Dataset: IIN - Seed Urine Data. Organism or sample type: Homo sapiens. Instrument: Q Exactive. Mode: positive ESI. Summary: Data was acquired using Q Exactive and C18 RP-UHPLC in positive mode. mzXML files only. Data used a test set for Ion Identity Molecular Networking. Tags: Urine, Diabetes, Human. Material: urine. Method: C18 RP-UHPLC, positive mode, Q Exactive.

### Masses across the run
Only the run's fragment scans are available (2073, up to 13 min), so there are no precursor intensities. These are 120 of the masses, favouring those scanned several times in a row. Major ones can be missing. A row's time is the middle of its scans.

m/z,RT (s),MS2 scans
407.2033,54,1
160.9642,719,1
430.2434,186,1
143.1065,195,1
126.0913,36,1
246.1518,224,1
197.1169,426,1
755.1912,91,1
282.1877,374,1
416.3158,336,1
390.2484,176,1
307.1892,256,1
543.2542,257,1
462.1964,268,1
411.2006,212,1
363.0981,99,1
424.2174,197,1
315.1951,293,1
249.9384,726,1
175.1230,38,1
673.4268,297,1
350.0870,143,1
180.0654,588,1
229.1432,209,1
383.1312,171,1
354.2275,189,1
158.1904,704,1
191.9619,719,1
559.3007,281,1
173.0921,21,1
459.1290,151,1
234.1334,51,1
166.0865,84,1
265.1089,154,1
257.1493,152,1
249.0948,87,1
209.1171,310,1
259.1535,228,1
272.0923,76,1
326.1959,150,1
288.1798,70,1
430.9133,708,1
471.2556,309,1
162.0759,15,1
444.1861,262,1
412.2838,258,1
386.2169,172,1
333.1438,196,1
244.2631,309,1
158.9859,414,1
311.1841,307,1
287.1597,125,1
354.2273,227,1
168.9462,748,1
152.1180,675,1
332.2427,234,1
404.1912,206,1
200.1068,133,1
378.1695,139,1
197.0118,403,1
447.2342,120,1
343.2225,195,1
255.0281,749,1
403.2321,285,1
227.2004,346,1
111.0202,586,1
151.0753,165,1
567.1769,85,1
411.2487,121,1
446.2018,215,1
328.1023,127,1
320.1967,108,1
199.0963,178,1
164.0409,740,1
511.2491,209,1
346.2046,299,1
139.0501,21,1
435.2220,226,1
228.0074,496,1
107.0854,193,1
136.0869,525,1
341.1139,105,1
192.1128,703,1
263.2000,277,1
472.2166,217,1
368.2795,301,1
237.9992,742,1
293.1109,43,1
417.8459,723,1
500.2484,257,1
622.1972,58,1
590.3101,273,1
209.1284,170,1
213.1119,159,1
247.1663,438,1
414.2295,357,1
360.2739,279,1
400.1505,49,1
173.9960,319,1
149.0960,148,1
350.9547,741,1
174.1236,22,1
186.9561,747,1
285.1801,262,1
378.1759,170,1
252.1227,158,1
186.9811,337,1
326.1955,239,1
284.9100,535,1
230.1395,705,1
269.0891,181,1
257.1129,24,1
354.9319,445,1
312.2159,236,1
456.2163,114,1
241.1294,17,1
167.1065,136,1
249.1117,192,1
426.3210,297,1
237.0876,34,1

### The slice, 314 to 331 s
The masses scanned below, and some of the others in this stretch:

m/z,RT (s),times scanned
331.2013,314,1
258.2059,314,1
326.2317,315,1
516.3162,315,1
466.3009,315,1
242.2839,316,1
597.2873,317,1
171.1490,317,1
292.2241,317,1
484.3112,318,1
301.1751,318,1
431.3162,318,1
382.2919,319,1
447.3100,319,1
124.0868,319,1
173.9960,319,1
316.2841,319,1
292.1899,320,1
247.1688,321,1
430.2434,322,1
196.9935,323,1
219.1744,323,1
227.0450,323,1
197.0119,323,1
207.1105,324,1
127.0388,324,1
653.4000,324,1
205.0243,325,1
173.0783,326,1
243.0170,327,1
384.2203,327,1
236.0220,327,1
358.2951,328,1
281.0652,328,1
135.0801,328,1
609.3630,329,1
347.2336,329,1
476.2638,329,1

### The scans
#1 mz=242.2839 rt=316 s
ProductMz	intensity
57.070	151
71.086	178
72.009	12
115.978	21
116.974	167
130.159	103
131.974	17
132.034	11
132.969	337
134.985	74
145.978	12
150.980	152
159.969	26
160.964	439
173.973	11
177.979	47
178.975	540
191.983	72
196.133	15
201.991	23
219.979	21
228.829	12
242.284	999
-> Composition C16H36N+; not identified further. Some main peaks are unassigned, so the spectrum may be mixed.

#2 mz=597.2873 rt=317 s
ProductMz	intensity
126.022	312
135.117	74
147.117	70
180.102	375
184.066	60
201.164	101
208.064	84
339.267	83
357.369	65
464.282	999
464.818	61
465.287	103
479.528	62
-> [M+NH4]+ of C26H45NO9S2; probably Taurochenodeoxycholic acid 3-sulfate, CC(CCC(=O)NCCS(=O)(=O)O)C1CCC2C3C(O)CC4CC(OS(=O)(=O)O)CCC4(C)C3CCC12C or a near isomer.
Possible structures for C26H45NO9S2 [M+NH4]+ (probability): 0.40 Taurochenodeoxycholic acid 3-sulfate, CC(CCC(=O)NCCS(=O)(=O)O)C1CCC2C3C(O)CC4CC(OS(=O)(=O)O)CCC4(C)C3CCC12C; 0.08 Taurochenodeoxycholic acid 7-sulfate, CC(CCC(=O)NCCS(=O)(=O)O)C1CCC2C3C(OS(=O)(=O)O)CC4CC(O)CCC4(C)C3CCC12C; 0.07 taurodeoxycholic acid 3-sulfate, CC(CCC(=O)NCCS(=O)(=O)O)C1CCC2C3CCC4CC(OS(=O)(=O)O)CCC4(C)C3CC(O)C12C; 0.45 other
Annotated peaks: 126.022: C2H8NO3S+; 135.117: C10H15+; 147.117: C11H15+; 180.102: C10H14NO2+; 201.164: C15H21+; 208.064: C7H14NO4S+; 339.267: C24H35O+

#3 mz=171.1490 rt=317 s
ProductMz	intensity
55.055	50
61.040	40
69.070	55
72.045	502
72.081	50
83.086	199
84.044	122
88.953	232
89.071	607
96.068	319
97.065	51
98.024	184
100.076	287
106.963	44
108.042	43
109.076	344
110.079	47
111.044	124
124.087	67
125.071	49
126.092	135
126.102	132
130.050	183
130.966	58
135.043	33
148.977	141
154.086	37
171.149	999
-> Ion C9H19N2O+, likely [M+H]+ of C9H18N2O; structure open.
Annotated peaks: 55.055: C4H7+; 69.070: C5H9+; 72.045: C3H6NO+ (C6H13N lost); 72.081: C4H10N+ (C5H9NO lost); 83.086: C6H11+ (C3H8N2O lost); 84.044: C4H6NO+ (C5H13N lost); 89.071: C3H9N2O+ (C6H10 lost); 97.065: C6H9O+ (C3H10N2 lost); 100.076: C5H10NO+ (C4H9N lost); 109.076: C6H9N2+; 126.092: C7H12NO+ (C2H7N lost); 171.149: C9H19N2O+ precursor

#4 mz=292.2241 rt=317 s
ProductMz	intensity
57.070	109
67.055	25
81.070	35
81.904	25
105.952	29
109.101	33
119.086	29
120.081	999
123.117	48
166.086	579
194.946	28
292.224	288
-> Fragments with one fitting formula: 57.070 C4H9+.

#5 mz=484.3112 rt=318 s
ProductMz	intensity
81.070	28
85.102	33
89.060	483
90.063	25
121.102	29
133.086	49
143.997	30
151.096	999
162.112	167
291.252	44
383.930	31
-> Ion C22H46NO10+, likely [M+NH4]+ of C22H42O10; structure open. Class: Organooxygen compounds.
Possible structures for C22H42O10 [M+NH4]+ (probability): 0.17 CCCCCCCCCCOCCOCCOCCOC1OC(C(=O)O)C(O)C(O)C1O (in silico); 0.83 other
Annotated peaks: 89.060: C4H9O2+; 133.086: C6H13O3+; 151.096: C6H15O4+; 162.112: C7H16NO3+; 291.252: C16H35O4+

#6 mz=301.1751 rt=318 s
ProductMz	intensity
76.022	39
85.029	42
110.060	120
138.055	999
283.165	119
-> Composition C14H25N2O5+; not identified further.
Annotated peaks: 85.029: C4H5O2+; 110.060: C6H8NO+; 138.055: C7H8NO2+; 283.165: C14H23N2O4+ (H2O lost)

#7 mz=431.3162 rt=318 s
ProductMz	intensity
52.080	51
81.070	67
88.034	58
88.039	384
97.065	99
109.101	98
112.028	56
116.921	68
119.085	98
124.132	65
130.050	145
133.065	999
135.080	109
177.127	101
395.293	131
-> Likely CC(CCCC(C)C1CCC2C3C(O)CC4=CC(=O)CCC4(C)C3CCC12C)C(=O)O (C27H42O4, [M+H]+). Class: Steroids and steroid derivatives. This scan alone may not settle the call.
Possible structures for C27H42O4 [M+H]+ (probability): 0.81 CC(CCCC(C)C1CCC2C3C(O)CC4=CC(=O)CCC4(C)C3CCC12C)C(=O)O; 0.19 other
Annotated peaks: 81.070: C6H9+; 97.065: C6H9O+; 109.101: C8H13+; 119.085: C9H11+; 133.065: C9H9O+; 135.080: C9H11O+; 177.127: C12H17O+; 395.293: C27H39O2+ (2 H2O lost)

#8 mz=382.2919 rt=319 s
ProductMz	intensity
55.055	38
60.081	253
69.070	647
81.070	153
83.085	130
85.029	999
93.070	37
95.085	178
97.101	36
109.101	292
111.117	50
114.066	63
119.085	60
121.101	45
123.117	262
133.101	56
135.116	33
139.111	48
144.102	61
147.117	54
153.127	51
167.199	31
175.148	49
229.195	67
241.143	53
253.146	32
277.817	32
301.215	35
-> Fragments with one fitting formula: 153.127 C10H17O+, 147.117 C11H15+, 144.102 C7H14NO2+, 133.101 C10H13+, 123.117 C9H15+, 119.085 C9H11+, 114.066 C4H8N3O+, 109.101 C8H13+, 95.085 C7H11+, 85.029 C4H5O2+, 83.085 C6H11+, 81.070 C6H9+, 69.070 C5H9+, 60.081 C3H10N+.

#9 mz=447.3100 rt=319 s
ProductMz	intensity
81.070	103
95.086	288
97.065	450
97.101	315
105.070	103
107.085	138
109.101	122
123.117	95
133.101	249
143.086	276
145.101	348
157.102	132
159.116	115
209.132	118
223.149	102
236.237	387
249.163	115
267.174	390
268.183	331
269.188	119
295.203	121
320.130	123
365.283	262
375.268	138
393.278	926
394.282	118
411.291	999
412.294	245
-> Ion C27H43O5+, likely [M+H]+ of C27H42O5; structure open.
Possible structures for C27H42O5 [M+H]+ (probability): 0.35 7alpha,12alpha-dihydroxy-3-oxocholest-4-en-27-oic acid, CC(CCCC(C)C1CCC2C3C(O)CC4=CC(=O)CCC4(C)C3CC(O)C12C)C(=O)O; 0.07 CC(CCC(O)C(C)C(=O)O)C1CCC2C3C(O)CC4=CC(=O)CCC4(C)C3CCC12C; 0.58 other
Annotated peaks: 81.070: C6H9+; 95.086: C7H11+; 97.065: C6H9O+; 97.101: C7H13+; 105.070: C8H9+; 107.085: C8H11+; 109.101: C8H13+; 123.117: C9H15+; 133.101: C10H13+; 143.086: C11H11+; 145.101: C11H13+; 157.102: C12H13+; 209.132: C16H17+; 223.149: C17H19+; 268.183: C19H24O+•; 365.283: C26H37O+; 375.268: C27H35O+; 393.278: C27H37O2+ (3 H2O lost); 411.291: C27H39O3+ (2 H2O lost)

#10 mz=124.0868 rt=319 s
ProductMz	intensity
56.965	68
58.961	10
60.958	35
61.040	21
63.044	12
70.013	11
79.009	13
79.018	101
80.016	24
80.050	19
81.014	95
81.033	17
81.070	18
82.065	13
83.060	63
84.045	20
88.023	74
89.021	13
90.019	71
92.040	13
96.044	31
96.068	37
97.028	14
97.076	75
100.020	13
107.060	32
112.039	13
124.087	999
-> Composition C6H10N3+; not identified further.

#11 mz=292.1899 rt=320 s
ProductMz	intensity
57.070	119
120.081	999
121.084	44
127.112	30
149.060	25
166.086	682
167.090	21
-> C17H25NO3, seen as [M+H]+. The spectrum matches Phe-C8:0, CCCCCCCC(=O)NC(Cc1ccccc1)C(=O)O (MSI level 2). Stereochemistry is not determined.
Annotated peaks: 57.070: C4H9+ (piece *CCCC); 120.081: C8H10N+ phenylalanine immonium; 127.112: C8H15O+ (piece *C(=O)CCCCCCC); 149.060: C9H9O2+ (piece *C(Cc1ccccc1)C(=O)O); 166.086: C9H12NO2+ (piece *NC(Cc1ccccc1)C(=O)O)

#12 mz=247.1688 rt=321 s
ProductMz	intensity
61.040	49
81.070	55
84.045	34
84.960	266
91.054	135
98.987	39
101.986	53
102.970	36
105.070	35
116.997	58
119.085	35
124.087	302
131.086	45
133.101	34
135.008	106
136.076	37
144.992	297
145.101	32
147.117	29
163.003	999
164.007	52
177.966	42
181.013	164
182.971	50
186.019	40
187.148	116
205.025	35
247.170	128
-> Composition C16H23O2+; not identified further. This scan alone may not settle the call. Some main peaks are unassigned, so the spectrum may be mixed.

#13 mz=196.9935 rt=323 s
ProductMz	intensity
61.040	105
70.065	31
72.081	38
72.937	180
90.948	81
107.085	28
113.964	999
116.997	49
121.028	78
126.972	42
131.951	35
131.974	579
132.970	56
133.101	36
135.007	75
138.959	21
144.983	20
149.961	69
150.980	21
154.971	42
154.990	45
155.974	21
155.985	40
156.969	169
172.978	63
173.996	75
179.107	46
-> Reads as inorganic or metal-containing ion.

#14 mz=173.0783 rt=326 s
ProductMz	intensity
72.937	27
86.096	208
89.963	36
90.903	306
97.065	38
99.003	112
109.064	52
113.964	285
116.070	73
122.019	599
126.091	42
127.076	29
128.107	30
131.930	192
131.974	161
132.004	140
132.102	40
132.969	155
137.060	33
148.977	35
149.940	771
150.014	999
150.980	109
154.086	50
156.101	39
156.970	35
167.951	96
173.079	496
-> Fragments with one fitting formula: 116.070 C5H10NO2+.

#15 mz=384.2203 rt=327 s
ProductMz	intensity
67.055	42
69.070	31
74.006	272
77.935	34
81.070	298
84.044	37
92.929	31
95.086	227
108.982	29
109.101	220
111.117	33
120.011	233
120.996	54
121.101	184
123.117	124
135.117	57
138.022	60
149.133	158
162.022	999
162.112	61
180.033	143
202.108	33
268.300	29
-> Ion C20H34NO4S+, likely [M+H]+ of C20H33NO4S; structure open.
Annotated peaks: 67.055: C5H7+; 74.006: C2H4NS+; 81.070: C6H9+; 95.086: C7H11+; 109.101: C8H13+; 120.011: C3H6NO2S+; 120.996: C3H5O3S+; 121.101: C9H13+; 123.117: C9H15+; 135.117: C10H15+; 138.022: C3H8NO3S+; 149.133: C11H17+; 162.022: C5H8NO3S+; 162.112: C7H16NO3+; 180.033: C5H10NO4S+

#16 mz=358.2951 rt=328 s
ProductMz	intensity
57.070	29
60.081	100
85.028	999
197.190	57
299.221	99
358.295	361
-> acylcarnitine; CAR 13:0; C20H39NO4; [M+H]+.
Annotated peaks: 60.081: C3H10N+; 85.028: C4H5O2+; 197.190: C13H25O+; 299.221: C17H31O4+ (C3H9N lost); 358.295: C20H40NO4+ precursor

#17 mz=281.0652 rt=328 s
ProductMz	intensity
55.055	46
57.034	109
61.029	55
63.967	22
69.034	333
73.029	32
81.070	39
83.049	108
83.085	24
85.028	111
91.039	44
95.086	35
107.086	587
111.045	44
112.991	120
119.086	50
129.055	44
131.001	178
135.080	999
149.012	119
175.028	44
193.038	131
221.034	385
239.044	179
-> Fragments with one fitting formula: 135.080 C9H11O+, 119.086 C9H11+, 107.086 C8H11+, 85.028 C4H5O2+, 83.049 C5H7O+, 69.034 C4H5O+, 61.029 C2H5O2+, 57.034 C3H5O+.

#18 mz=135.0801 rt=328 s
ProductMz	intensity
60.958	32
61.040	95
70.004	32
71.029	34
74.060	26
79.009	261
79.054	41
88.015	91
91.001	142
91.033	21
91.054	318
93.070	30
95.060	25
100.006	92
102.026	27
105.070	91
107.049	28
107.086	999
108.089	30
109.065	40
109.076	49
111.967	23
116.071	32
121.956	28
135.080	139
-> Ion C9H11O+, likely [M+H]+ of C9H10O; structure open. Class: Benzene and substituted derivatives.
Possible structures for C9H10O [M+H]+ (probability): 0.22 2,4-Dimethylbenzaldehyde, Cc1ccc(C=O)c(C)c1; 0.09 3,4-Dimethylbenzaldehyde, Cc1ccc(C=O)cc1C; 0.05 3,5-Dimethylbenzaldehyde, Cc1cc(C)cc(C=O)c1; 0.04 2,3-Dimethylbenzaldehyde, Cc1cccc(C=O)c1C; 0.60 other
Annotated peaks: 79.054: C6H7+ (C3H4O lost); 91.054: C7H7+ (C2H4O lost); 105.070: C8H9+ (CH2O lost); 107.086: C8H11+ (CO lost); 109.065: C7H9O+ (C2H2 lost); 135.080: C9H11O+ precursor

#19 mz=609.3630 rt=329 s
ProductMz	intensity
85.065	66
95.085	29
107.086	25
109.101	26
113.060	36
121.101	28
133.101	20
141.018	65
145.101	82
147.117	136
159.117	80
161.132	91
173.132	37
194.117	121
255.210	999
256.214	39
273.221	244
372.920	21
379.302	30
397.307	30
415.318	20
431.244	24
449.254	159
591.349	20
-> Ion C33H53O10+, likely [M+H]+ of C33H52O10; structure open. Class: Steroids and steroid derivatives.
Annotated peaks: 85.065: C5H9O+; 141.018: C6H5O4+; 145.101: C11H13+; 147.117: C11H15+; 159.117: C12H15+; 161.132: C12H17+; 255.210: C19H27+; 273.221: C19H29O+; 449.254: C25H37O7+

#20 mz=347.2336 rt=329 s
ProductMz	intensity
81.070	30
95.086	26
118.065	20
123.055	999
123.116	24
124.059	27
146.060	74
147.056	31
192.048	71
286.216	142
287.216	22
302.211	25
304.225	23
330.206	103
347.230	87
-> Ranked ion formulas (unconfirmed): C20H31N2O3+ 0.81. Top candidate: [M+H]+ of C20H30N2O3. Under C20H31N2O3+: fragment formulas: 330.206 C20H28NO3+, 286.216 C19H28NO+, 146.060 C9H8NO+, 123.055 C6H7N2O+.

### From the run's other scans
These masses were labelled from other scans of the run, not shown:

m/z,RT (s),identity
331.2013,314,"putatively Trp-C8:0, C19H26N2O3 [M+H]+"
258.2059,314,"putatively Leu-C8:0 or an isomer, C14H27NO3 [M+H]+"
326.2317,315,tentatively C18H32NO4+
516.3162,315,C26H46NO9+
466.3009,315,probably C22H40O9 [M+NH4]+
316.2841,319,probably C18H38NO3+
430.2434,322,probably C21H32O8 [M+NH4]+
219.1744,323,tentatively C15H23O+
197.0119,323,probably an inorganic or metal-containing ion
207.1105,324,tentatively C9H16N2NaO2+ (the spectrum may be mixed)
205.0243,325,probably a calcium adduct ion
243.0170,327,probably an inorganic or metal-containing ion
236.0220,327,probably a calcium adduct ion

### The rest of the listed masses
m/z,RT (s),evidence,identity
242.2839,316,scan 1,probably C16H36N+ (the spectrum may be mixed)
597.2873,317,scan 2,"likely Taurochenodeoxycholic acid 3-sulfate or an isomer, C26H45NO9S2 [M+NH4]+"
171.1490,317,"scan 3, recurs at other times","probably C9H18N2O [M+H]+ (perhaps background, or a peak's tail)"
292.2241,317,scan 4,unknown
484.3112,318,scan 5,probably C22H42O10 [M+NH4]+
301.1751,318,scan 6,C14H25N2O5+
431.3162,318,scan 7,"likely CC(CCCC(C)C1CCC2C3C(O)CC4=CC(=O)CCC4(C)C3CCC12C)C(=O)O, C27H42O4 [M+H]+"
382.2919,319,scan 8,unknown
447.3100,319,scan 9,probably C27H42O5 [M+H]+
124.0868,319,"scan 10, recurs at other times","probably C6H10N3+ (perhaps background, or a peak's tail)"
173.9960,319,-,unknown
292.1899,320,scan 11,"putatively Phe-C8:0, C17H25NO3 [M+H]+"
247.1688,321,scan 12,probably C16H23O2+ (the spectrum may be mixed)
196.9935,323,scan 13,probably an inorganic or metal-containing ion
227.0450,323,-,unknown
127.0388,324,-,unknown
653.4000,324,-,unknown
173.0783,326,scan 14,unknown
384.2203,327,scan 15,probably C20H33NO4S [M+H]+
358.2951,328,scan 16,"CAR 13:0, C20H39NO4 [M+H]+"
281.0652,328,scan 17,unknown
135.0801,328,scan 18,probably C9H10O [M+H]+
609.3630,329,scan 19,probably C33H52O10 [M+H]+
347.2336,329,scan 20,unknown
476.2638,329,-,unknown